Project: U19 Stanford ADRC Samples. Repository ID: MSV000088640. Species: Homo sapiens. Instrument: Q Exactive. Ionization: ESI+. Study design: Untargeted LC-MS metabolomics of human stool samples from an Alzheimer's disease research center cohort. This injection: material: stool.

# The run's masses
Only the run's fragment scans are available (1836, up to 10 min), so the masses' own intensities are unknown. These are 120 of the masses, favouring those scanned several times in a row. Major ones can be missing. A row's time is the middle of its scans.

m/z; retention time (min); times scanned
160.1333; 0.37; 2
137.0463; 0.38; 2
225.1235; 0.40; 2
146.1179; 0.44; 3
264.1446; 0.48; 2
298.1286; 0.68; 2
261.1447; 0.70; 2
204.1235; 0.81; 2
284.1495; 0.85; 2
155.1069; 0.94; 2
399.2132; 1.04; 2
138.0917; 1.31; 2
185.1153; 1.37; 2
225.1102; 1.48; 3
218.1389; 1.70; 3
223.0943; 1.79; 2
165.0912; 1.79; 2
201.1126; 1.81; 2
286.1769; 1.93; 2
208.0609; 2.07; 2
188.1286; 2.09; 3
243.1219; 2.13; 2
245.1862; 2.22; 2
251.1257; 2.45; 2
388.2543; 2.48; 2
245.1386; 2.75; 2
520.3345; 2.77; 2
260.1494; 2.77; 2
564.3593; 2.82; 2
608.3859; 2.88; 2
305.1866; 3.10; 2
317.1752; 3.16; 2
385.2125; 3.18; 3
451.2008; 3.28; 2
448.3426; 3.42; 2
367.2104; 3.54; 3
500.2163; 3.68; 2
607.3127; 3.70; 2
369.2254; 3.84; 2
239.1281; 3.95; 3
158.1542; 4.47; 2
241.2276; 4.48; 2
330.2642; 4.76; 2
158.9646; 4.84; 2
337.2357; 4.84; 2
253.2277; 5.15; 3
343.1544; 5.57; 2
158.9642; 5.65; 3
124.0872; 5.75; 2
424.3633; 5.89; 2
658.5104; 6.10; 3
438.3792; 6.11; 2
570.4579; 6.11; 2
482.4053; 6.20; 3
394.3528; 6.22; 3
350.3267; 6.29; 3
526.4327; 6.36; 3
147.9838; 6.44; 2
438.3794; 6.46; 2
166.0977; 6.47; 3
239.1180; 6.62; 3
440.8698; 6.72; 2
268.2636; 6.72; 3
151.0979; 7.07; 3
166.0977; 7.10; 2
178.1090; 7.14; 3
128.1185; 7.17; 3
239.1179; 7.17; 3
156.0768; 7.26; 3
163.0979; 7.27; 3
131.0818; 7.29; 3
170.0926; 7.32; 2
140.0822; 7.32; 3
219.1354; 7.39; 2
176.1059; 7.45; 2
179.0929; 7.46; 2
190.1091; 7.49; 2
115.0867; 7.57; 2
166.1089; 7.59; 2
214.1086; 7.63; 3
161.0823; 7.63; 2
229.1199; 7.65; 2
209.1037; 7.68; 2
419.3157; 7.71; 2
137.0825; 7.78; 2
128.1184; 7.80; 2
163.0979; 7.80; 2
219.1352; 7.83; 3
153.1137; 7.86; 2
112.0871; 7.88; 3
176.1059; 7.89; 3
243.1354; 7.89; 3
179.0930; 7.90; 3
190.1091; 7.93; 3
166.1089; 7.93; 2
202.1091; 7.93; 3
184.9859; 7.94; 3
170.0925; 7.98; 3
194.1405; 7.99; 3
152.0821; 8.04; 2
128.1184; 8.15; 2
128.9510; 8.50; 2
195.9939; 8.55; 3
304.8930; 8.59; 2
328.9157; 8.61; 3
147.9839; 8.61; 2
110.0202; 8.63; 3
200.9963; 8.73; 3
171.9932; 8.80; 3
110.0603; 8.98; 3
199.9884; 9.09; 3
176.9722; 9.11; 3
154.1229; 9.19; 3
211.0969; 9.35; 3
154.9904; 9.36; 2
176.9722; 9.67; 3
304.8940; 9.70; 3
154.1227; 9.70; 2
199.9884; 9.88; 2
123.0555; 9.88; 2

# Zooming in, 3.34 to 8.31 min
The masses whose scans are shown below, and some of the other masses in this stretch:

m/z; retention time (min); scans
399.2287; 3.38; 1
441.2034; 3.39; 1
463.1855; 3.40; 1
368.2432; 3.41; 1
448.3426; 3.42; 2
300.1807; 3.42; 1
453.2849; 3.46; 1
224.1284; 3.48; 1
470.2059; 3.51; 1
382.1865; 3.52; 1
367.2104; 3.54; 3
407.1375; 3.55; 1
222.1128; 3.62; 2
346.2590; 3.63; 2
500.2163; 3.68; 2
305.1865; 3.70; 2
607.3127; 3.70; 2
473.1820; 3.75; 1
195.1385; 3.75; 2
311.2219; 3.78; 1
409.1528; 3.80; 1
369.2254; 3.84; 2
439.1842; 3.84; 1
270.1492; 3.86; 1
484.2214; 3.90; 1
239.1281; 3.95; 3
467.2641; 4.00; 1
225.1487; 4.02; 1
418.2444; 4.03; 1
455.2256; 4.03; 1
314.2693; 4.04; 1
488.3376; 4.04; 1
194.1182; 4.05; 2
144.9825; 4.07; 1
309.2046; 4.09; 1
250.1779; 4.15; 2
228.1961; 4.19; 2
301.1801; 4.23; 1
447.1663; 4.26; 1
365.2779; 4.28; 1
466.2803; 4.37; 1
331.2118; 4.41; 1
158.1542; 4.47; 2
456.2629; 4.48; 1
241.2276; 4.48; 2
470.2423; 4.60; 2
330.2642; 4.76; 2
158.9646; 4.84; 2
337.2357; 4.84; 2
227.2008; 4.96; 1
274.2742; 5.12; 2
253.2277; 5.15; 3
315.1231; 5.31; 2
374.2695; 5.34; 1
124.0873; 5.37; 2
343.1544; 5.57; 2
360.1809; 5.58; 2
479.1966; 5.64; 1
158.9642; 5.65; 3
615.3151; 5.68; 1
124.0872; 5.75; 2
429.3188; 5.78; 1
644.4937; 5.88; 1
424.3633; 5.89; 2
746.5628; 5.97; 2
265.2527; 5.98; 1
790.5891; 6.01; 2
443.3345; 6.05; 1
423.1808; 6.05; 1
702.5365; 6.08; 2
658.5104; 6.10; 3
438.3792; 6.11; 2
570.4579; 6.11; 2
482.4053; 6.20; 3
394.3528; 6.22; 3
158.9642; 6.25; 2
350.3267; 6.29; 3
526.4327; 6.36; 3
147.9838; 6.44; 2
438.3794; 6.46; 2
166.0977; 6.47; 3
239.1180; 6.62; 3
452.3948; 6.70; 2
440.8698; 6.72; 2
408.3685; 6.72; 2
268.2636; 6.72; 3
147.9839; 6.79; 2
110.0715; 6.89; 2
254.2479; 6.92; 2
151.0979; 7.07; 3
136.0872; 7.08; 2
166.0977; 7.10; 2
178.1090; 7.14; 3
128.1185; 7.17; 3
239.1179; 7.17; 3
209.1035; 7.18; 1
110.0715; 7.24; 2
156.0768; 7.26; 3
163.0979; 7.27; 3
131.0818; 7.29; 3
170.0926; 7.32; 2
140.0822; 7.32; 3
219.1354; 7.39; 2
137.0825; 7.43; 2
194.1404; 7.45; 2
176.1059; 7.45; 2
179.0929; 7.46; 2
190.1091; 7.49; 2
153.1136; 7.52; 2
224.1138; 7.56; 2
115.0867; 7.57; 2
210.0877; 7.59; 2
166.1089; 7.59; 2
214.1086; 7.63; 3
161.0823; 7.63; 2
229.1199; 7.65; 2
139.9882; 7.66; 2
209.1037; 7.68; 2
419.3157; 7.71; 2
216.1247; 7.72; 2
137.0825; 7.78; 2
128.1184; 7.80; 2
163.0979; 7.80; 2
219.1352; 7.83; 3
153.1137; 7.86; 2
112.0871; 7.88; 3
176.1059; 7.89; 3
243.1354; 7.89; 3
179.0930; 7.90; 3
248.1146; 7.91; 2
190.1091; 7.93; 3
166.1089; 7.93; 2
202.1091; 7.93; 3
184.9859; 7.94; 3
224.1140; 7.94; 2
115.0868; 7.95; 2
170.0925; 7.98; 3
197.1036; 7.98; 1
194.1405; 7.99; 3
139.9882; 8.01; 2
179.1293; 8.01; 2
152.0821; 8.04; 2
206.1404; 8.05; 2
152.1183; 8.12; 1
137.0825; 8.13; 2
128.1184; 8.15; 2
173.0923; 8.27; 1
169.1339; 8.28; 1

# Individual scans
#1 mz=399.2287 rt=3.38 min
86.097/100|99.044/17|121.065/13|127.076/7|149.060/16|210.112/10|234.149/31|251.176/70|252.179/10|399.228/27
Ion C23H31N2O4+, likely [M+H]+ of C23H30N2O4; structure open. Confidence 0.95. Likely class: Phenols.
Peak assignments:
  m/z 399.228 C23H31N2O4+ precursor
  m/z 251.176 C14H23N2O2+
  m/z 234.149 C14H20NO2+
  m/z 210.112 C11H16NO3+
  m/z 149.060 C9H9O2+
  m/z 127.076 C7H11O2+
  m/z 121.065 C8H9O+
  m/z 99.044 C5H7O2+
  m/z 86.097 C5H12N+

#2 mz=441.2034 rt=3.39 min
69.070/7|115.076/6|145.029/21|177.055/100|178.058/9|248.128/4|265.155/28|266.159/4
Neutral formula C24H28N2O6 ([M+H]+); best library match Diferuloyl putrescine, SMILES N(CCCCNC(=O)C=Cc1ccc(O)c(OC)c1)C(=O)C=Cc1ccc(O)c(OC)c1. Compound class: Benzenoids > Phenols.
Peak assignments:
  m/z 265.155 C14H21N2O3+ (piece *NCCCCNC(=O)C=Cc1ccc(O)c(OC)c1)
  m/z 248.128 C14H18NO3+ (piece *CCCCNC(=O)C=Cc1ccc(O)c(OC)c1)
  m/z 177.055 C10H9O3+ feruloyl acylium
  m/z 145.029 C9H5O2+

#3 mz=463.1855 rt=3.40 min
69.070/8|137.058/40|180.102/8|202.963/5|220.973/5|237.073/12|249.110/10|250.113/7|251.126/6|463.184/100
Appears at about the same time as scan 2, and together they fit one molecule, C24H28N2O6, as [M+H]+ there and [M+Na]+ here. [M+Na]+ of C24H28N2O6, probably Diferuloyl putrescine, COc1cc(C=CC(=O)NCCCCNC(=O)C=Cc2ccc(O)c(OC)c2)ccc1O. Confidence 0.89. Likely class: Cinnamic acids and derivatives. Another ion of the same compound would help confirm this.
Peak assignments:
  m/z 463.184 C24H28N2NaO6+ precursor
  m/z 251.126 C12H20NaO4+
  m/z 249.110 C12H18NaO4+
  m/z 237.073 C10H14NaO5+
  m/z 180.102 C10H14NO2+
  m/z 137.058 C6H10NaO2+
  m/z 69.070 C5H9+

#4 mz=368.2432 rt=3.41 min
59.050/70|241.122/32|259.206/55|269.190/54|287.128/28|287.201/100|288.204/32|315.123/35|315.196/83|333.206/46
Ion C20H34NO5+, likely [M+NH4]+ of C20H30O5; structure open. Confidence 0.97.
Peak assignments:
  m/z 333.206 C20H29O4+ (loss of H2O + NH3)
  m/z 315.196 C20H27O3+ (loss of 2 H2O + NH3)
  m/z 287.201 C19H27O2+
  m/z 269.190 C19H25O+
  m/z 259.206 C18H27O+
  m/z 59.050 C3H7O+

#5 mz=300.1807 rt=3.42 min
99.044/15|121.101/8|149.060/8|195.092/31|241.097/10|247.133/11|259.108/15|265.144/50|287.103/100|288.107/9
Ion C15H26NO5+, likely [M+NH4]+ of C15H22O5; structure open. Much of the strong signal is not assigned to this ion.

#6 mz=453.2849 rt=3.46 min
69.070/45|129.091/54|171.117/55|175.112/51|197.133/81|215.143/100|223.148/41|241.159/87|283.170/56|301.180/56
Ion C25H41O7+, likely [M+H]+ of C25H40O7; structure open. Confidence 0.96.
Peak assignments:
  m/z 241.159 C17H21O+
  m/z 223.148 C17H19+
  m/z 215.143 C15H19O+
  m/z 197.133 C15H17+
  m/z 175.112 C12H15O+
  m/z 171.117 C13H15+
  m/z 129.091 C7H13O2+
  m/z 69.070 C5H9+
Possible structures for C25H40O7 [M+H]+ (probability):
  9% CCC(C)(C)C(=O)OC1CC(C)C(O)C2=CC(O)C(C)C(CCC3CC(O)CC(=O)O3)C21
  7% CCC(C)(C)C(=O)OC1CC(CO)C=C2C=CC(C)C(CCC(O)CC(O)CC(=O)O)C21
  84% other

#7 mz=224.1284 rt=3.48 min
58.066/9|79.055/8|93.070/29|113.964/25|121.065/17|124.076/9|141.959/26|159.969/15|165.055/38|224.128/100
The ion is C12H18NO3+. Confidence 0.98.
Peak assignments:
  m/z 224.128 C12H18NO3+ precursor
  m/z 165.055 C9H9O3+ (loss of C3H9N)
  m/z 124.076 C7H10NO+
  m/z 121.065 C8H9O+
  m/z 93.070 C7H9+
  m/z 79.055 C6H7+
  m/z 58.066 C3H8N+

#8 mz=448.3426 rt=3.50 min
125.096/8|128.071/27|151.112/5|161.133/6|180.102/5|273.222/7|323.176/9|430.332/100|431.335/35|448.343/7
The ion is C27H46NO4+. Confidence 1.00. Likely class: Steroids and steroid derivatives.
Peak assignments:
  m/z 448.343 C27H46NO4+ precursor
  m/z 430.332 C27H44NO3+ (loss of H2O)
  m/z 273.222 C19H29O+
  m/z 180.102 C10H14NO2+
  m/z 161.133 C12H17+
  m/z 151.112 C10H15O+
  m/z 128.071 C6H10NO2+
  m/z 125.096 C8H13O+

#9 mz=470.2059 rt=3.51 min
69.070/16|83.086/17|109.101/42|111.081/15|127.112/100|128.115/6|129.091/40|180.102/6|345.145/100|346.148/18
By mass alone: 129.091 C7H13O2+, 127.112 C8H15O+, 111.081 C7H11O+, 109.101 C8H13+, 83.086 C6H11+, 69.070 C5H9+. Candidate ion formulas, none certain: C19H36NO10S+, score 0.27.

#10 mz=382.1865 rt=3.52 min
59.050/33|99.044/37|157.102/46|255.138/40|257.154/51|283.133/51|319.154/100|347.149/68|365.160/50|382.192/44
Ion C19H28NO7+, likely [M+NH4]+ of C19H24O7; structure open. Confidence 0.99.
Peak assignments:
  m/z 365.160 C19H25O7+ (loss of NH3)
  m/z 347.149 C19H23O6+ (loss of H2O + NH3)
  m/z 319.154 C18H23O5+ (loss of CH5NO2)
  m/z 283.133 C18H19O3+
  m/z 257.154 C17H21O2+
  m/z 255.138 C17H19O2+
  m/z 157.102 C12H13+
  m/z 99.044 C5H7O2+
  m/z 59.050 C3H7O+
Possible structures for C19H24O7 [M+NH4]+ (probability):
  7% Neoabyssomicin A2, CC1CCC(=O)C2C(=O)OC34CC(C)C(C)(OC3=O)C(O)C4C2CC1=O
  4% Gibberellin A79, C=C1CC23CC1CCC2C12OC(=O)C(C)(C(O)C(O)C1O)C2C3C(=O)O
  89% other

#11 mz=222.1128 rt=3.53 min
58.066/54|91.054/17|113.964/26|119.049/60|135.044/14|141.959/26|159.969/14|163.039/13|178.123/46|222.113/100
The ion is C12H16NO3+. Confidence 1.00.
Peak assignments:
  m/z 222.113 C12H16NO3+ precursor
  m/z 178.123 C11H16NO+ (loss of CO2)
  m/z 163.039 C9H7O3+ (loss of C3H9N)
  m/z 135.044 C8H7O2+ (loss of C4H9NO)
  m/z 119.049 C8H7O+
  m/z 91.054 C7H7+
  m/z 58.066 C3H8N+

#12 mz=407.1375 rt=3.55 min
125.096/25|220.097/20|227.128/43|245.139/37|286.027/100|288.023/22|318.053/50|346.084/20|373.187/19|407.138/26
Ion formula probably C20H24ClN2O5+. Confidence 0.89.
Peak assignments:
  m/z 407.138 C20H24ClN2O5+ precursor
  m/z 346.084 C18H17ClNO4+ (loss of C2H7NO)
  m/z 318.053 C16H13ClNO4+ (loss of C4H11NO)
  m/z 245.139 C12H21O5+
  m/z 227.128 C12H19O4+
  m/z 220.097 C12H14NO3+
  m/z 125.096 C8H13O+

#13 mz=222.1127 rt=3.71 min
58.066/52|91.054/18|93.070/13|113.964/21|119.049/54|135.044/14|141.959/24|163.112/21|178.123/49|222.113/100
The ion is C12H16NO3+. Confidence 1.00.
Peak assignments:
  m/z 222.113 C12H16NO3+ precursor
  m/z 178.123 C11H16NO+ (loss of CO2)
  m/z 163.112 C11H15O+ (loss of CHNO2)
  m/z 135.044 C8H7O2+ (loss of C4H9NO)
  m/z 119.049 C8H7O+
  m/z 93.070 C7H9+
  m/z 91.054 C7H7+
  m/z 58.066 C3H8N+

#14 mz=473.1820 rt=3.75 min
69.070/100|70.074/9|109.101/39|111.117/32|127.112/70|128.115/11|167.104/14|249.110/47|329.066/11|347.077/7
Ion C20H34NaO9S+, likely [M+Na]+ of C20H34O9S; structure open. Confidence 0.78.
Peak assignments:
  m/z 347.077 C12H20NaO8S+
  m/z 329.066 C12H18NaO7S+
  m/z 249.110 C12H18NaO4+
  m/z 167.104 C8H16NaO2+
  m/z 127.112 C8H15O+
  m/z 111.117 C8H15+
  m/z 109.101 C8H13+
  m/z 69.070 C5H9+

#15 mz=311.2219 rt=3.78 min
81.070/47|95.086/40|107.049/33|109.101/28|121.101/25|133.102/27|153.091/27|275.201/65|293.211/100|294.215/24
The ion is C18H31O4+. Confidence 1.00.
Peak assignments:
  m/z 293.211 C18H29O3+ (loss of H2O)
  m/z 275.201 C18H27O2+ (loss of 2 H2O)
  m/z 153.091 C9H13O2+
  m/z 133.102 C10H13+
  m/z 121.101 C9H13+
  m/z 109.101 C8H13+
  m/z 107.049 C7H7O+
  m/z 95.086 C7H11+
  m/z 81.070 C6H9+

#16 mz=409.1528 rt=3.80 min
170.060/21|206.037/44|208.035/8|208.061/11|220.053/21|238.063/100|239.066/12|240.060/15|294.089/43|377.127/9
[M+H]+ of C20H25ClN2O5. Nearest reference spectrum amlodipine, CCOC(=O)C1=C(COCCN)NC(C)=C(C(=O)OC)C1c1ccccc1Cl; the fit is partial, so an isomer is as likely. Ambiguous: CCOC(=O)C1=C(COCCN)N=C(C)C(C(=O)OC)C1c1ccccc1Cl fits too. Class: Organoheterocyclic compounds / Pyridines and derivatives.
Peak assignments:
  m/z 377.127 C19H22ClN2O4+ (loss of CH4O)
  m/z 294.089 C15H17ClNO3+
  m/z 238.063 C12H13ClNO2+
  m/z 220.053 C12H11ClNO+
  m/z 208.061 C10H10NO4+
  m/z 206.037 C11H9ClNO+
  m/z 170.060 C11H8NO+

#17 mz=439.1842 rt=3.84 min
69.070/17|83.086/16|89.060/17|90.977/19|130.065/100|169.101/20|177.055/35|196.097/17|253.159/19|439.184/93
By mass alone: 169.101 C13H13+, 130.065 C9H8N+, 89.060 C4H9O2+, 83.086 C6H11+, 69.070 C5H9+.

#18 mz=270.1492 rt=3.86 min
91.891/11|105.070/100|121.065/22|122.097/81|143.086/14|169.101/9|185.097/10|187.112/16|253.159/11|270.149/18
Ion C17H20NO2+, likely [M+H]+ of C17H19NO2; structure open. Confidence 0.99.
Peak assignments:
  m/z 270.149 C17H20NO2+ precursor
  m/z 187.112 C13H15O+ (loss of C4H5NO)
  m/z 185.097 C13H13O+ (loss of C4H7NO)
  m/z 169.101 C13H13+
  m/z 143.086 C11H11+
  m/z 122.097 C8H12N+
  m/z 121.065 C8H9O+
  m/z 105.070 C8H9+
Possible structures for C17H19NO2 [M+H]+ (probability):
  11% 3-(4-hydroxyphenyl)-N-(2-phenylethyl)propanamide, O=C(CCc1ccc(O)cc1)NCCc1ccccc1
  5% 3-(2-hydroxyphenyl)-N-(2-phenylethyl)propanamide, O=C(CCc1ccccc1O)NCCc1ccccc1 (in silico)
  84% other

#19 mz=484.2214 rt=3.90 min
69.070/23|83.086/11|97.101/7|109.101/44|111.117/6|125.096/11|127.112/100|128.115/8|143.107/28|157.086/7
By mass alone: 157.086 C8H13O3+, 143.107 C8H15O2+, 127.112 C8H15O+, 125.096 C8H13O+, 111.117 C8H15+, 109.101 C8H13+, 97.101 C7H13+, 83.086 C6H11+, 69.070 C5H9+. Candidate ion formulas, none certain: C20H38NO10S+, score 0.26.

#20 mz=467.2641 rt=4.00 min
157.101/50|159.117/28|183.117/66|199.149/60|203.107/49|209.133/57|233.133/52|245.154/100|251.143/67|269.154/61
Ion C25H39O8+, likely [M+H]+ of C25H38O8; structure open. Confidence 0.96.
Peak assignments:
  m/z 251.143 C18H19O+
  m/z 245.154 C16H21O2+
  m/z 233.133 C18H17+
  m/z 209.133 C16H17+
  m/z 203.107 C13H15O2+
  m/z 199.149 C15H19+
  m/z 183.117 C14H15+
  m/z 159.117 C12H15+
  m/z 157.101 C12H13+

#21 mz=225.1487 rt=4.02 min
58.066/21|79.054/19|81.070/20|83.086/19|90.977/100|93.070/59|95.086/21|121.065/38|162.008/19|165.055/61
Ion C13H21O3+, likely [M+H]+ of C13H20O3; structure open.

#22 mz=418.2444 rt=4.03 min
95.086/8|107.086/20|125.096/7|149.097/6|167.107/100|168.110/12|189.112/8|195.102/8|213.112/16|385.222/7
Ion C20H36NO8+, likely [M+NH4]+ of C20H32O8; structure open. Confidence 0.74.
Peak assignments:
  m/z 213.112 C11H17O4+
  m/z 195.102 C11H15O3+
  m/z 189.112 C9H17O4+
  m/z 167.107 C10H15O2+
  m/z 149.097 C10H13O+
  m/z 125.096 C8H13O+
  m/z 107.086 C8H11+
  m/z 95.086 C7H11+

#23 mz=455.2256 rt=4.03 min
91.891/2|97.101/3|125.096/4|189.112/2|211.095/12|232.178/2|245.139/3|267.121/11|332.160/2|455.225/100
Ion formula probably C21H36NaO9+. Confidence 0.84.
Peak assignments:
  m/z 455.225 C21H36NaO9+ precursor
  m/z 267.121 C12H20NaO5+
  m/z 245.139 C12H21O5+
  m/z 211.095 C9H16NaO4+
  m/z 189.112 C9H17O4+
  m/z 125.096 C8H13O+
  m/z 97.101 C7H13+

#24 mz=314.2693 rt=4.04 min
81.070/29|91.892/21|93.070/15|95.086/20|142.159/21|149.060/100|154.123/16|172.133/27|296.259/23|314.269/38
The ion is C18H36NO3+. Confidence 1.00.
Peak assignments:
  m/z 314.269 C18H36NO3+ precursor
  m/z 296.259 C18H34NO2+ (loss of H2O)
  m/z 172.133 C9H18NO2+
  m/z 154.123 C9H16NO+
  m/z 142.159 C9H20N+
  m/z 95.086 C7H11+
  m/z 93.070 C7H9+
  m/z 81.070 C6H9+

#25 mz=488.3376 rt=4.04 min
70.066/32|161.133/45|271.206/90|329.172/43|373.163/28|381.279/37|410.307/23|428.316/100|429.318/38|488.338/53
Ion formula probably C29H46NO5+. Confidence 0.86.
Peak assignments:
  m/z 488.338 C29H46NO5+ precursor
  m/z 428.316 C27H42NO3+ (loss of C2H4O2)
  m/z 410.307 C27H40NO2+ (loss of C2H6O3)
  m/z 381.279 C26H37O2+
  m/z 271.206 C19H27O+
  m/z 161.133 C12H17+
  m/z 70.066 C4H8N+

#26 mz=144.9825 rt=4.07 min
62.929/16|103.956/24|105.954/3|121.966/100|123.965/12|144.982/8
Likely inorganic or metal-containing ion. Confidence 0.80.

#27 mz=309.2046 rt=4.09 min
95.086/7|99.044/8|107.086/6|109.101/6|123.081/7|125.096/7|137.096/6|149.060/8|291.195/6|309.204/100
Ion formula probably C16H30NaO4+. Another ion of the same compound would help confirm this. Confidence 0.61.
Peak assignments:
  m/z 309.204 C16H30NaO4+ precursor
  m/z 137.096 C9H13O+
  m/z 125.096 C8H13O+
  m/z 123.081 C8H11O+
  m/z 109.101 C8H13+
  m/z 107.086 C8H11+
  m/z 99.044 C5H7O2+
  m/z 95.086 C7H11+

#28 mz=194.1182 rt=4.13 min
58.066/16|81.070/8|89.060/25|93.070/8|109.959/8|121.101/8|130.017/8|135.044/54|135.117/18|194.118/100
Ion C11H16NO2+, likely [M+H]+ of C11H15NO2; structure open. Confidence 0.83.
Peak assignments:
  m/z 194.118 C11H16NO2+ precursor
  m/z 135.117 C10H15+ (loss of CHNO2)
  m/z 135.044 C8H7O2+ (loss of C3H9N)
  m/z 121.101 C9H13+ (loss of C2H3NO2)
  m/z 93.070 C7H9+
  m/z 81.070 C6H9+
  m/z 58.066 C3H8N+

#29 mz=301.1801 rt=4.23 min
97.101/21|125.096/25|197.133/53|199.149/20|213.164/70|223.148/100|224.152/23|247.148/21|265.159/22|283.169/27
The ion is C19H25O3+. Confidence 1.00.
Peak assignments:
  m/z 283.169 C19H23O2+ (loss of H2O)
  m/z 265.159 C19H21O+ (loss of 2 H2O)
  m/z 247.148 C19H19+ (loss of 3 H2O)
  m/z 223.148 C17H19+ (loss of C2H6O3)
  m/z 213.164 C16H21+ (loss of C3H4O3)
  m/z 199.149 C15H19+
  m/z 197.133 C15H17+
  m/z 125.096 C8H13O+
  m/z 97.101 C7H13+

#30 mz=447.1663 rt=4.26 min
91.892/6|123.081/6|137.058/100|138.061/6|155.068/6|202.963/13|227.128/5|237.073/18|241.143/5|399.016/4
Ion C18H32NaO9S+, likely [M+Na]+ of C18H32O9S; structure open. Another ion of the same compound would help confirm this. Confidence 0.83.
Peak assignments:
  m/z 241.143 C13H21O4+
  m/z 227.128 C12H19O4+
  m/z 202.963 C4H4NaO6S+
  m/z 155.068 C6H12NaO3+
  m/z 137.058 C6H10NaO2+
  m/z 123.081 C8H11O+

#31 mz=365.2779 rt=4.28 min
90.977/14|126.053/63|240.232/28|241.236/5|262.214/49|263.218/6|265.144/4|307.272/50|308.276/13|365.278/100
[M+Na]+ of C19H38N2O3: Lauramidopropyl betaine, CCCCCCCCCCCC(=O)NCCC[N+](C)(C)CC(=O)[O-], or an isomer much like it. Confidence 0.90. Likely class: Carboxylic acids and derivatives.
Peak assignments:
  m/z 365.278 C19H38N2NaO3+ precursor
  m/z 307.272 C17H36N2NaO+ (loss of C2H2O2)
  m/z 262.214 C15H29NNaO+
  m/z 240.232 C15H30NO+
  m/z 126.053 C4H9NNaO2+

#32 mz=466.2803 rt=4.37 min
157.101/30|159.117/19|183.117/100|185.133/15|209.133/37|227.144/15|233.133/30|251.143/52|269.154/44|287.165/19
Ion C25H40NO7+, likely [M+NH4]+ of C25H36O7; structure open. Confidence 0.96.
Peak assignments:
  m/z 287.165 C18H23O3+
  m/z 251.143 C18H19O+
  m/z 233.133 C18H17+
  m/z 227.144 C16H19O+
  m/z 209.133 C16H17+
  m/z 185.133 C14H17+
  m/z 183.117 C14H15+
  m/z 159.117 C12H15+
  m/z 157.101 C12H13+
Possible structures for C25H36O7 [M+NH4]+ (probability):
  26% CCC(C)(C)C(=O)OC1CC(C(=O)O)C=C2C=CC(C)C(CCC3CC(O)CC(=O)O3)C21
  4% CCC(C)(C)C(=O)OC1(C(=O)O)CC=CC2=CCC(C)C(CCC3CC(O)CC(=O)O3)C21
  70% other

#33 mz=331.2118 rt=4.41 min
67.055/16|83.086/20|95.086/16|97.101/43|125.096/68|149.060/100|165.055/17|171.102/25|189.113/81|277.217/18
Ion C17H31O6+, likely [M+H]+ of C17H30O6; structure open. Confidence 0.71.
Peak assignments:
  m/z 189.113 C9H17O4+
  m/z 171.102 C9H15O3+
  m/z 165.055 C9H9O3+
  m/z 149.060 C9H9O2+
  m/z 125.096 C8H13O+
  m/z 97.101 C7H13+
  m/z 95.086 C7H11+
  m/z 83.086 C6H11+
  m/z 67.055 C5H7+

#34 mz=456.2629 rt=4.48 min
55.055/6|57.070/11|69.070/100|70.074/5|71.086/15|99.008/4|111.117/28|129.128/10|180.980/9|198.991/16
Ion C20H42NO8S+, likely [M+NH4]+ of C20H38O8S; structure open. Confidence 0.98. Likely class: Fatty Acyls.
Peak assignments:
  m/z 198.991 C4H7O7S+
  m/z 180.980 C4H5O6S+
  m/z 129.128 C8H17O+
  m/z 111.117 C8H15+
  m/z 71.086 C5H11+
  m/z 69.070 C5H9+
  m/z 57.070 C4H9+
  m/z 55.055 C4H7+

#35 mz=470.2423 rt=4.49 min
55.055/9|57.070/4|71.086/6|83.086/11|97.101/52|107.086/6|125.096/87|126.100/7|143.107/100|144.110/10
Ion C20H40NO9S+, likely [M+NH4]+ of C20H36O9S; structure open. Confidence 0.95. Likely class: Fatty Acyls.
Peak assignments:
  m/z 143.107 C8H15O2+
  m/z 125.096 C8H13O+
  m/z 107.086 C8H11+
  m/z 97.101 C7H13+
  m/z 83.086 C6H11+
  m/z 71.086 C5H11+
  m/z 57.070 C4H9+
  m/z 55.055 C4H7+

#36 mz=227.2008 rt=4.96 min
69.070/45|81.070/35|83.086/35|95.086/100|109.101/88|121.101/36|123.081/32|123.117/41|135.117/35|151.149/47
Ion C14H27O2+, likely [M+H]+ of C14H26O2; structure open. Confidence 0.93.
Peak assignments:
  m/z 151.149 C11H19+ (loss of C3H8O2)
  m/z 123.117 C9H15+
  m/z 123.081 C8H11O+
  m/z 121.101 C9H13+
  m/z 109.101 C8H13+
  m/z 95.086 C7H11+
  m/z 83.086 C6H11+
  m/z 81.070 C6H9+
  m/z 69.070 C5H9+

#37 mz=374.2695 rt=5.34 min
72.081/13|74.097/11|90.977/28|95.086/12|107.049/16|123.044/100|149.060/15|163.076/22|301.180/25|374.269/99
Ion C23H36NO3+, likely [M+H]+ of C23H35NO3; structure open. Confidence 0.94. Likely class: Phenols.
Peak assignments:
  m/z 374.269 C23H36NO3+ precursor
  m/z 301.180 C19H25O3+ (loss of C4H11N)
  m/z 163.076 C10H11O2+
  m/z 149.060 C9H9O2+
  m/z 123.044 C7H7O2+
  m/z 107.049 C7H7O+
  m/z 95.086 C7H11+
  m/z 74.097 C4H12N+
  m/z 72.081 C4H10N+
Possible structures for C23H35NO3 [M+H]+ (probability):
  20% CC(C)CNC(=O)C=CC=CCCCCCCCCc1ccc(O)c(O)c1 (in silico)
  80% other

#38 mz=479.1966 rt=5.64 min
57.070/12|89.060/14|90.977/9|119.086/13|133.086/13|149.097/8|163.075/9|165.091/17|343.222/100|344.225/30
By mass alone: 149.097 C10H13O+, 133.086 C6H13O3+, 119.086 C9H11+, 89.060 C4H9O2+, 57.070 C4H9+.

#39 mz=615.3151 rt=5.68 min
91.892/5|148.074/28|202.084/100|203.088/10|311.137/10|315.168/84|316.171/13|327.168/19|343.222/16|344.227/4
Ion C33H44N4NaO6+, likely [M+Na]+ of C33H44N4O6; structure open. Confidence 0.96. Likely class: Tetrapyrroles and derivatives.
Peak assignments:
  m/z 315.168 C16H24N2NaO3+
  m/z 311.137 C16H20N2NaO3+
  m/z 202.084 C10H13NNaO2+
  m/z 148.074 C7H11NNaO+
Possible structures for C33H44N4O6 [M+Na]+ (probability):
  14% C=CC1=C(C)C(Cc2[nH]c(CC3=C(CCC(=O)O)C(C)C(=CC4NC(=O)C(C)C4CC)N3)c(CCC(=O)O)c2C)NC1=O
  86% other

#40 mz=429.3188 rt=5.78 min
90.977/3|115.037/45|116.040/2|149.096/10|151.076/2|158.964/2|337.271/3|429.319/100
Ion C22H46NaO6+, likely [M+Na]+ of C22H46O6; structure open. Confidence 0.94.
Peak assignments:
  m/z 429.319 C22H46NaO6+ precursor
  m/z 337.271 C19H38NaO3+ (loss of C3H8O3)
  m/z 151.076 C9H11O2+
  m/z 149.096 C10H13O+
  m/z 115.037 C3H8NaO3+

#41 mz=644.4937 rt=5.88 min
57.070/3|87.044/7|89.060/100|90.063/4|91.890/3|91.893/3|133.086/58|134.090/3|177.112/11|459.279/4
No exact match. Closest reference: Polidocanol, CCCCCCCCCCCCOCCOCCOCCOCCOCCOCCOCCOCCOCCO ([M+NH4]+ 600.4681), shifted by +44.0262 (+C2H4O). So [M+NH4]+ of C32H66O11. Treat the relationship as a lead only.
Peak assignments:
  m/z 177.112 C8H17O4+
  m/z 133.086 C6H13O3+
  m/z 89.060 C4H9O2+
  m/z 87.044 C4H7O2+
  m/z 57.070 C4H9+

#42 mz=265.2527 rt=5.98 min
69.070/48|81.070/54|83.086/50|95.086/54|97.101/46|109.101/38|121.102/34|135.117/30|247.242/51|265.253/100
The ion is C18H33O+. Confidence 1.00. Likely class: Fatty Acyls.
Peak assignments:
  m/z 265.253 C18H33O+ precursor
  m/z 247.242 C18H31+ (loss of H2O)
  m/z 135.117 C10H15+
  m/z 121.102 C9H13+
  m/z 109.101 C8H13+
  m/z 97.101 C7H13+
  m/z 95.086 C7H11+
  m/z 83.086 C6H11+
  m/z 81.070 C6H9+
  m/z 69.070 C5H9+

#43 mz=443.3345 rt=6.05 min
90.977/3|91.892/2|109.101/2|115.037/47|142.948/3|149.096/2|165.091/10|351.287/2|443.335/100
Ion C23H48NaO6+, likely [M+Na]+ of C23H48O6; structure open. Confidence 0.91. Likely class: Organooxygen compounds. Another ion of the same compound would help confirm this.
Peak assignments:
  m/z 443.335 C23H48NaO6+ precursor
  m/z 351.287 C20H40NaO3+ (loss of C3H8O3)
  m/z 165.091 C10H13O2+
  m/z 115.037 C3H8NaO3+

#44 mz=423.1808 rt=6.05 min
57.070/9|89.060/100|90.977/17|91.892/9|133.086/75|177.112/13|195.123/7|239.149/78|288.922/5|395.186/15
Neutral losses: CO to 395.186. Candidate ion formulas, none certain: C25H27O6+, score 0.81. Under C25H27O6+: fragments: 395.186 C24H27O5+, 57.070 C4H9+.

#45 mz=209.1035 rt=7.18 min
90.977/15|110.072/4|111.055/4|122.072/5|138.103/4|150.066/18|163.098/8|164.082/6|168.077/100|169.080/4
The ion is C9H13N4O2+. Confidence 0.94.
Peak assignments:
  m/z 168.077 C7H10N3O2+ (loss of C2H3N)
  m/z 164.082 C8H10N3O+ (loss of CH3NO)
  m/z 163.098 C8H11N4+ (loss of CH2O2)
  m/z 150.066 C7H8N3O+ (loss of C2H5NO)
  m/z 122.072 C6H8N3+ (loss of C3H5NO2)

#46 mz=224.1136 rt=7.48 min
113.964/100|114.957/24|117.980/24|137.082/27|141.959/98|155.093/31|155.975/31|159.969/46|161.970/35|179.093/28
Ion formula probably C8H18NO6+. The call may need more than this one scan. Much of the strong signal is not assigned to this ion.

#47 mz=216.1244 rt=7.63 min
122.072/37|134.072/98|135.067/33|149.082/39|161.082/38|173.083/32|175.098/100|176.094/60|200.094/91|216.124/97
The ion is C11H14N5+. Another ion of the same compound would help confirm this. Confidence 0.94.
Peak assignments:
  m/z 216.124 C11H14N5+ precursor
  m/z 200.094 C10H10N5+ (loss of CH4)
  m/z 176.094 C8H10N5+ (loss of C3H4)
  m/z 175.098 C9H11N4+ (loss of C2H3N)
  m/z 173.083 C9H9N4+ (loss of C2H5N)
  m/z 161.082 C8H9N4+ (loss of C3H5N)
  m/z 149.082 C7H9N4+ (loss of C4H5N)
  m/z 135.067 C6H7N4+ (loss of C5H7N)
  m/z 134.072 C7H8N3+ (loss of C4H6N2)
  m/z 122.072 C6H8N3+ (loss of C5H6N2)

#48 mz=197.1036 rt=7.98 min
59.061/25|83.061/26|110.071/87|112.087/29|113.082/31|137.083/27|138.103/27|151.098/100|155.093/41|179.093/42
Ion formula probably C8H13N4O2+. Confidence 0.88.
Peak assignments:
  m/z 179.093 C8H11N4O+ (loss of H2O)
  m/z 155.093 C6H11N4O+ (loss of C2H2O)
  m/z 151.098 C7H11N4+ (loss of CH2O2)
  m/z 138.103 C7H12N3+ (loss of CHNO2)
  m/z 137.083 C6H9N4+ (loss of C2H4O2)
  m/z 113.082 C4H9N4+ (loss of C4H4O2)
  m/z 112.087 C5H10N3+ (loss of C3H3NO2)
  m/z 110.071 C5H8N3+ (loss of C3H5NO2)
  m/z 83.061 C4H7N2+
  m/z 59.061 C2H7N2+

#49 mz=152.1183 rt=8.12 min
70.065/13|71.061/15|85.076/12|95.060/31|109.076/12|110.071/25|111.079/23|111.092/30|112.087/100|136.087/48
The ion is C8H14N3+. Confidence 1.00.
Peak assignments:
  m/z 136.087 C7H10N3+ (loss of CH4)
  m/z 112.087 C5H10N3+ (loss of C3H4)
  m/z 111.092 C6H11N2+ (loss of C2H3N)
  m/z 110.071 C5H8N3+ (loss of C3H6)
  m/z 109.076 C6H9N2+ (loss of C2H5N)
  m/z 95.060 C5H7N2+ (loss of C3H7N)
  m/z 85.076 C4H9N2+ (loss of C4H5N)
  m/z 71.061 C3H7N2+ (loss of C5H7N)
  m/z 70.065 C4H8N+ (loss of C4H6N2)

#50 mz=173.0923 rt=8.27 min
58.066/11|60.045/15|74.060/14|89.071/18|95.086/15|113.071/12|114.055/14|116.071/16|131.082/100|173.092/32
The ion is C7H13N2O3+. Confidence 0.98.
Peak assignments:
  m/z 173.092 C7H13N2O3+ precursor
  m/z 131.082 C5H11N2O2+ (loss of C2H2O)
  m/z 116.071 C5H10NO2+ (loss of C2H3NO)
  m/z 114.055 C5H8NO2+ (loss of C2H5NO)
  m/z 113.071 C5H9N2O+ (loss of C2H4O2)
  m/z 89.071 C3H9N2O+ (loss of C4H4O2)
  m/z 74.060 C3H8NO+ (loss of C4H5NO2)
  m/z 60.045 C2H6NO+
  m/z 58.066 C3H8N+

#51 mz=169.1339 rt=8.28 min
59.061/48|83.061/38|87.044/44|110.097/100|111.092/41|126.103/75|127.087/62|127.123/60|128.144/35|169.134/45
Ion C9H17N2O+, likely [M+H]+ of C9H16N2O; structure open. Confidence 0.76.
Peak assignments:
  m/z 169.134 C9H17N2O+ precursor
  m/z 127.123 C7H15N2+ (loss of C2H2O)
  m/z 127.087 C6H11N2O+ (loss of C3H6)
  m/z 111.092 C6H11N2+ (loss of C3H6O)
  m/z 110.097 C7H12N+ (loss of C2H5NO)
  m/z 83.061 C4H7N2+ (loss of C5H10O)
  m/z 59.061 C2H7N2+

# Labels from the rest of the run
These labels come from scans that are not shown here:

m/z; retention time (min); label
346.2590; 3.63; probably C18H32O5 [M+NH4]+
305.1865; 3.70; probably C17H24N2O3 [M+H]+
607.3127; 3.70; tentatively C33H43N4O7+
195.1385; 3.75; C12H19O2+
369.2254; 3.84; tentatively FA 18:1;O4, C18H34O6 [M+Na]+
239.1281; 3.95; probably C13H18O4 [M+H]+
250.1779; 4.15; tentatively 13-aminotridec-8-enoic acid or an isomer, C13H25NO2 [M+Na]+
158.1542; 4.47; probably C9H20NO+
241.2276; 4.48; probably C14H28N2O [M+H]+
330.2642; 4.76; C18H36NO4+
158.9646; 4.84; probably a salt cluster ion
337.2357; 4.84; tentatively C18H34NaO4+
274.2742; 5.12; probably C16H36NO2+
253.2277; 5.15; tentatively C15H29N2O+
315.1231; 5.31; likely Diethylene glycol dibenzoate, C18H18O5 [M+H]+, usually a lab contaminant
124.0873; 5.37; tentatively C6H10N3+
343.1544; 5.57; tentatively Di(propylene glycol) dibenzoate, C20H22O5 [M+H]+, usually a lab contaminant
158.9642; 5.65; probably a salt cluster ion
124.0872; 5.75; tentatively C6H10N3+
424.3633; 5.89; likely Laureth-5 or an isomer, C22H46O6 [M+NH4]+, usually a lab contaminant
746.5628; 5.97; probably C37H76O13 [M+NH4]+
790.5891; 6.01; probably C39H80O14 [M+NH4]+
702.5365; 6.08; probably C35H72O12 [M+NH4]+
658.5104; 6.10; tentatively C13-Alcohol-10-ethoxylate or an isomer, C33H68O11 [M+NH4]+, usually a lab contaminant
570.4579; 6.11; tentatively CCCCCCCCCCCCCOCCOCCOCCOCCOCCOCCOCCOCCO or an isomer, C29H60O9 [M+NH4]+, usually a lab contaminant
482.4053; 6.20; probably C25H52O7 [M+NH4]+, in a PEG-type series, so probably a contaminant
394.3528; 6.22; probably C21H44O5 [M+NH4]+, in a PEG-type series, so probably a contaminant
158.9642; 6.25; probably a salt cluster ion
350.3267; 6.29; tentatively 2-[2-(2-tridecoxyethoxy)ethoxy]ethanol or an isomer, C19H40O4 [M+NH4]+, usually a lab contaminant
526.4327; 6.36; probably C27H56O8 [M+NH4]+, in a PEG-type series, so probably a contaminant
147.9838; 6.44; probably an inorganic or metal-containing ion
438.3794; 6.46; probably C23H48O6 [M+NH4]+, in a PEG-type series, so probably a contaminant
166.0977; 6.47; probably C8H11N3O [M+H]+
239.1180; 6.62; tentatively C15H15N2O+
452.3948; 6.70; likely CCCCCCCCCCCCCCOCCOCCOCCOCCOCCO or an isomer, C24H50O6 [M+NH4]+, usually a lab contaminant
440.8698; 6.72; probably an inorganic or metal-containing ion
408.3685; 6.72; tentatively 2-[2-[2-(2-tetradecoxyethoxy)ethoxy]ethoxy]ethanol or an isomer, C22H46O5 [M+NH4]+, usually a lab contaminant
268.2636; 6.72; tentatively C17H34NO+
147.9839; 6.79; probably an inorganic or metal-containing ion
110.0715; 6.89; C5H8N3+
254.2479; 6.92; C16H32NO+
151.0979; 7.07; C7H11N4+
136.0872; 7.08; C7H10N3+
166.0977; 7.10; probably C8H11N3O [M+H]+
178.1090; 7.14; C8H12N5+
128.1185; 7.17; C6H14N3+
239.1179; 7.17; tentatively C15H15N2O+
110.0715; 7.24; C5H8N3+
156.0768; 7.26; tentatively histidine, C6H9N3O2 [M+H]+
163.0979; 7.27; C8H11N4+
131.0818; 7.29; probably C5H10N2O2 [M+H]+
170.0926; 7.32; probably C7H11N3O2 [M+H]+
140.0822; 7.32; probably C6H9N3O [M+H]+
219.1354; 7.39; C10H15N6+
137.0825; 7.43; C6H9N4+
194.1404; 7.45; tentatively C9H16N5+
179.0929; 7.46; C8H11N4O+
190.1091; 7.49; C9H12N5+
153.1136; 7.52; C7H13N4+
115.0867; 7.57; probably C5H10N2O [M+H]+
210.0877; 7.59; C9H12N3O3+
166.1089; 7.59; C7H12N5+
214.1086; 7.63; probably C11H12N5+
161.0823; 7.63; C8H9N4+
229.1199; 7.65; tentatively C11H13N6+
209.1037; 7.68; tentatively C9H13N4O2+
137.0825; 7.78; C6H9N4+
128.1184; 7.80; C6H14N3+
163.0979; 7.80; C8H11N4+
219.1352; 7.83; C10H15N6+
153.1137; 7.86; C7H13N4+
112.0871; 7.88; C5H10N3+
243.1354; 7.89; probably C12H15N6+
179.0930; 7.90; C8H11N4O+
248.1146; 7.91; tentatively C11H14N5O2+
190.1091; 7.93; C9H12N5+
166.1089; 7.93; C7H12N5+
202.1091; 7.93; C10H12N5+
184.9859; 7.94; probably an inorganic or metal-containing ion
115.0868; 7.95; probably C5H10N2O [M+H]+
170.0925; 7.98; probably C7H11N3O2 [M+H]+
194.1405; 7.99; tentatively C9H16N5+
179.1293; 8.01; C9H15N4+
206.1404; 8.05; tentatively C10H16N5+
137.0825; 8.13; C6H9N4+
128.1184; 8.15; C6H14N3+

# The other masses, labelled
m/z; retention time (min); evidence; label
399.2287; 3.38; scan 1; probably C23H30N2O4 [M+H]+
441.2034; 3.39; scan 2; putatively Diferuloyl putrescine, C24H28N2O6 [M+H]+
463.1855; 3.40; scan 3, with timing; probably [M+Na]+ of the molecule that gives 441.2034 (putatively Diferuloyl putrescine)
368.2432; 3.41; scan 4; probably C20H30O5 [M+NH4]+
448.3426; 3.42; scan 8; C27H46NO4+
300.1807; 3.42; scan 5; probably C15H22O5 [M+NH4]+ (the spectrum may be mixed)
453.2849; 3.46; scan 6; probably C25H40O7 [M+H]+
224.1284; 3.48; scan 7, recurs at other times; C12H18NO3+ (perhaps background, or a peak's tail)
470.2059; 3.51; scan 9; unlabelled
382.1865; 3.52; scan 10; probably C19H24O7 [M+NH4]+
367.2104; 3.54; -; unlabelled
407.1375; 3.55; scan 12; tentatively C20H24ClN2O5+
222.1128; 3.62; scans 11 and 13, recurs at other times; C12H16NO3+ (perhaps background, or a peak's tail)
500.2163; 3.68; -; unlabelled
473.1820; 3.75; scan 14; probably C20H34O9S [M+Na]+
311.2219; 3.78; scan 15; C18H31O4+
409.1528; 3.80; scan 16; tentatively amlodipine or an isomer, C20H25ClN2O5 [M+H]+
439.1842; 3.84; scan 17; unlabelled
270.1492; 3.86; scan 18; probably C17H19NO2 [M+H]+
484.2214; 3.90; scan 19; unlabelled
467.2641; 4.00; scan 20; probably C25H38O8 [M+H]+
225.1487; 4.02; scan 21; probably C13H20O3 [M+H]+
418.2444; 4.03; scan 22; probably C20H32O8 [M+NH4]+
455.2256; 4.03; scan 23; tentatively C21H36NaO9+
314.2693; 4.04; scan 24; C18H36NO3+
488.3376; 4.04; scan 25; tentatively C29H46NO5+
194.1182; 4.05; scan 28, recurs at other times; probably C11H15NO2 [M+H]+ (perhaps background, or a peak's tail)
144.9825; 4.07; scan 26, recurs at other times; probably an inorganic or metal-containing ion (perhaps background, or a peak's tail)
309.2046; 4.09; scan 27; tentatively C16H30NaO4+
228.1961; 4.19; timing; probably [M+H]+ of the molecule that gives 250.1779 (tentatively 13-aminotridec-8-enoic acid or an isomer)
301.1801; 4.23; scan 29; C19H25O3+
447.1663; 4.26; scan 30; probably C18H32O9S [M+Na]+
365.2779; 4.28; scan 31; Lauramidopropyl betaine or an isomer, C19H38N2O3 [M+Na]+, usually a lab contaminant
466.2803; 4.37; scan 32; probably C25H36O7 [M+NH4]+
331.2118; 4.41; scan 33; probably C17H30O6 [M+H]+
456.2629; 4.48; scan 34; probably C20H38O8S [M+NH4]+
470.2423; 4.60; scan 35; probably C20H36O9S [M+NH4]+
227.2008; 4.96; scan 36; probably C14H26O2 [M+H]+
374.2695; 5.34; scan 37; probably C23H35NO3 [M+H]+
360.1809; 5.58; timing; probably [M+NH4]+ of the molecule that gives 343.1544 (tentatively Di(propylene glycol) dibenzoate), usually a lab contaminant
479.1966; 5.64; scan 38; unlabelled
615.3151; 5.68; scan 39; probably C33H44N4O6 [M+Na]+
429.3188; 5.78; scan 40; probably C22H46O6 [M+Na]+
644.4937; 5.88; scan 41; probably C32H66O11 [M+NH4]+, in a PEG-type series, so probably a contaminant
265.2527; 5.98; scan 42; C18H33O+
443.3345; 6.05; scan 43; probably C23H48O6 [M+Na]+
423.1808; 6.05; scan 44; unlabelled
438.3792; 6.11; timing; probably [M+NH4]+ of the molecule that gives 443.3345 (C23H48O6)
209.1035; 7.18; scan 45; C9H13N4O2+
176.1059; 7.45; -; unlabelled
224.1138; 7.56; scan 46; tentatively C8H18NO6+ (the spectrum may be mixed)
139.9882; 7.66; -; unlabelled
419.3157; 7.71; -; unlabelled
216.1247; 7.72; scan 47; probably C11H14N5+
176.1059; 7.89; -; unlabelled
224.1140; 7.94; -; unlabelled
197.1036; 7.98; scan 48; tentatively C8H13N4O2+
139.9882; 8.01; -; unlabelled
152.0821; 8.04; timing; probably [M+H-H2O]+ of the molecule that gives 170.0925 (C7H11N3O2)
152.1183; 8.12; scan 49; C8H14N3+
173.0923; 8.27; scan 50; C7H13N2O3+
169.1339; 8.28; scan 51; probably C9H16N2O [M+H]+

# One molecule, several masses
- At 3.39 min, 2 masses probably come from one molecule, putatively Diferuloyl putrescine (C24H28N2O6): 441.2034 [M+H]+ and 463.1855 [M+Na]+.
- At 4.15 min, 2 masses probably come from one molecule, tentatively 13-aminotridec-8-enoic acid or an isomer (C13H25NO2): 250.1779 [M+Na]+ and 228.1961 [M+H]+.
- At 5.57 min, 2 masses probably come from one molecule, tentatively Di(propylene glycol) dibenzoate (C20H22O5), usually a lab contaminant: 343.1544 [M+H]+ and 360.1809 [M+NH4]+.
- At 6.05 min, 2 masses probably come from one molecule, C23H48O6: 443.3345 [M+Na]+ and 438.3792 [M+NH4]+.
- At 7.98 min, 2 masses probably come from one molecule, C7H11N3O2: 170.0925 [M+H]+ and 152.0821 [M+H-H2O]+.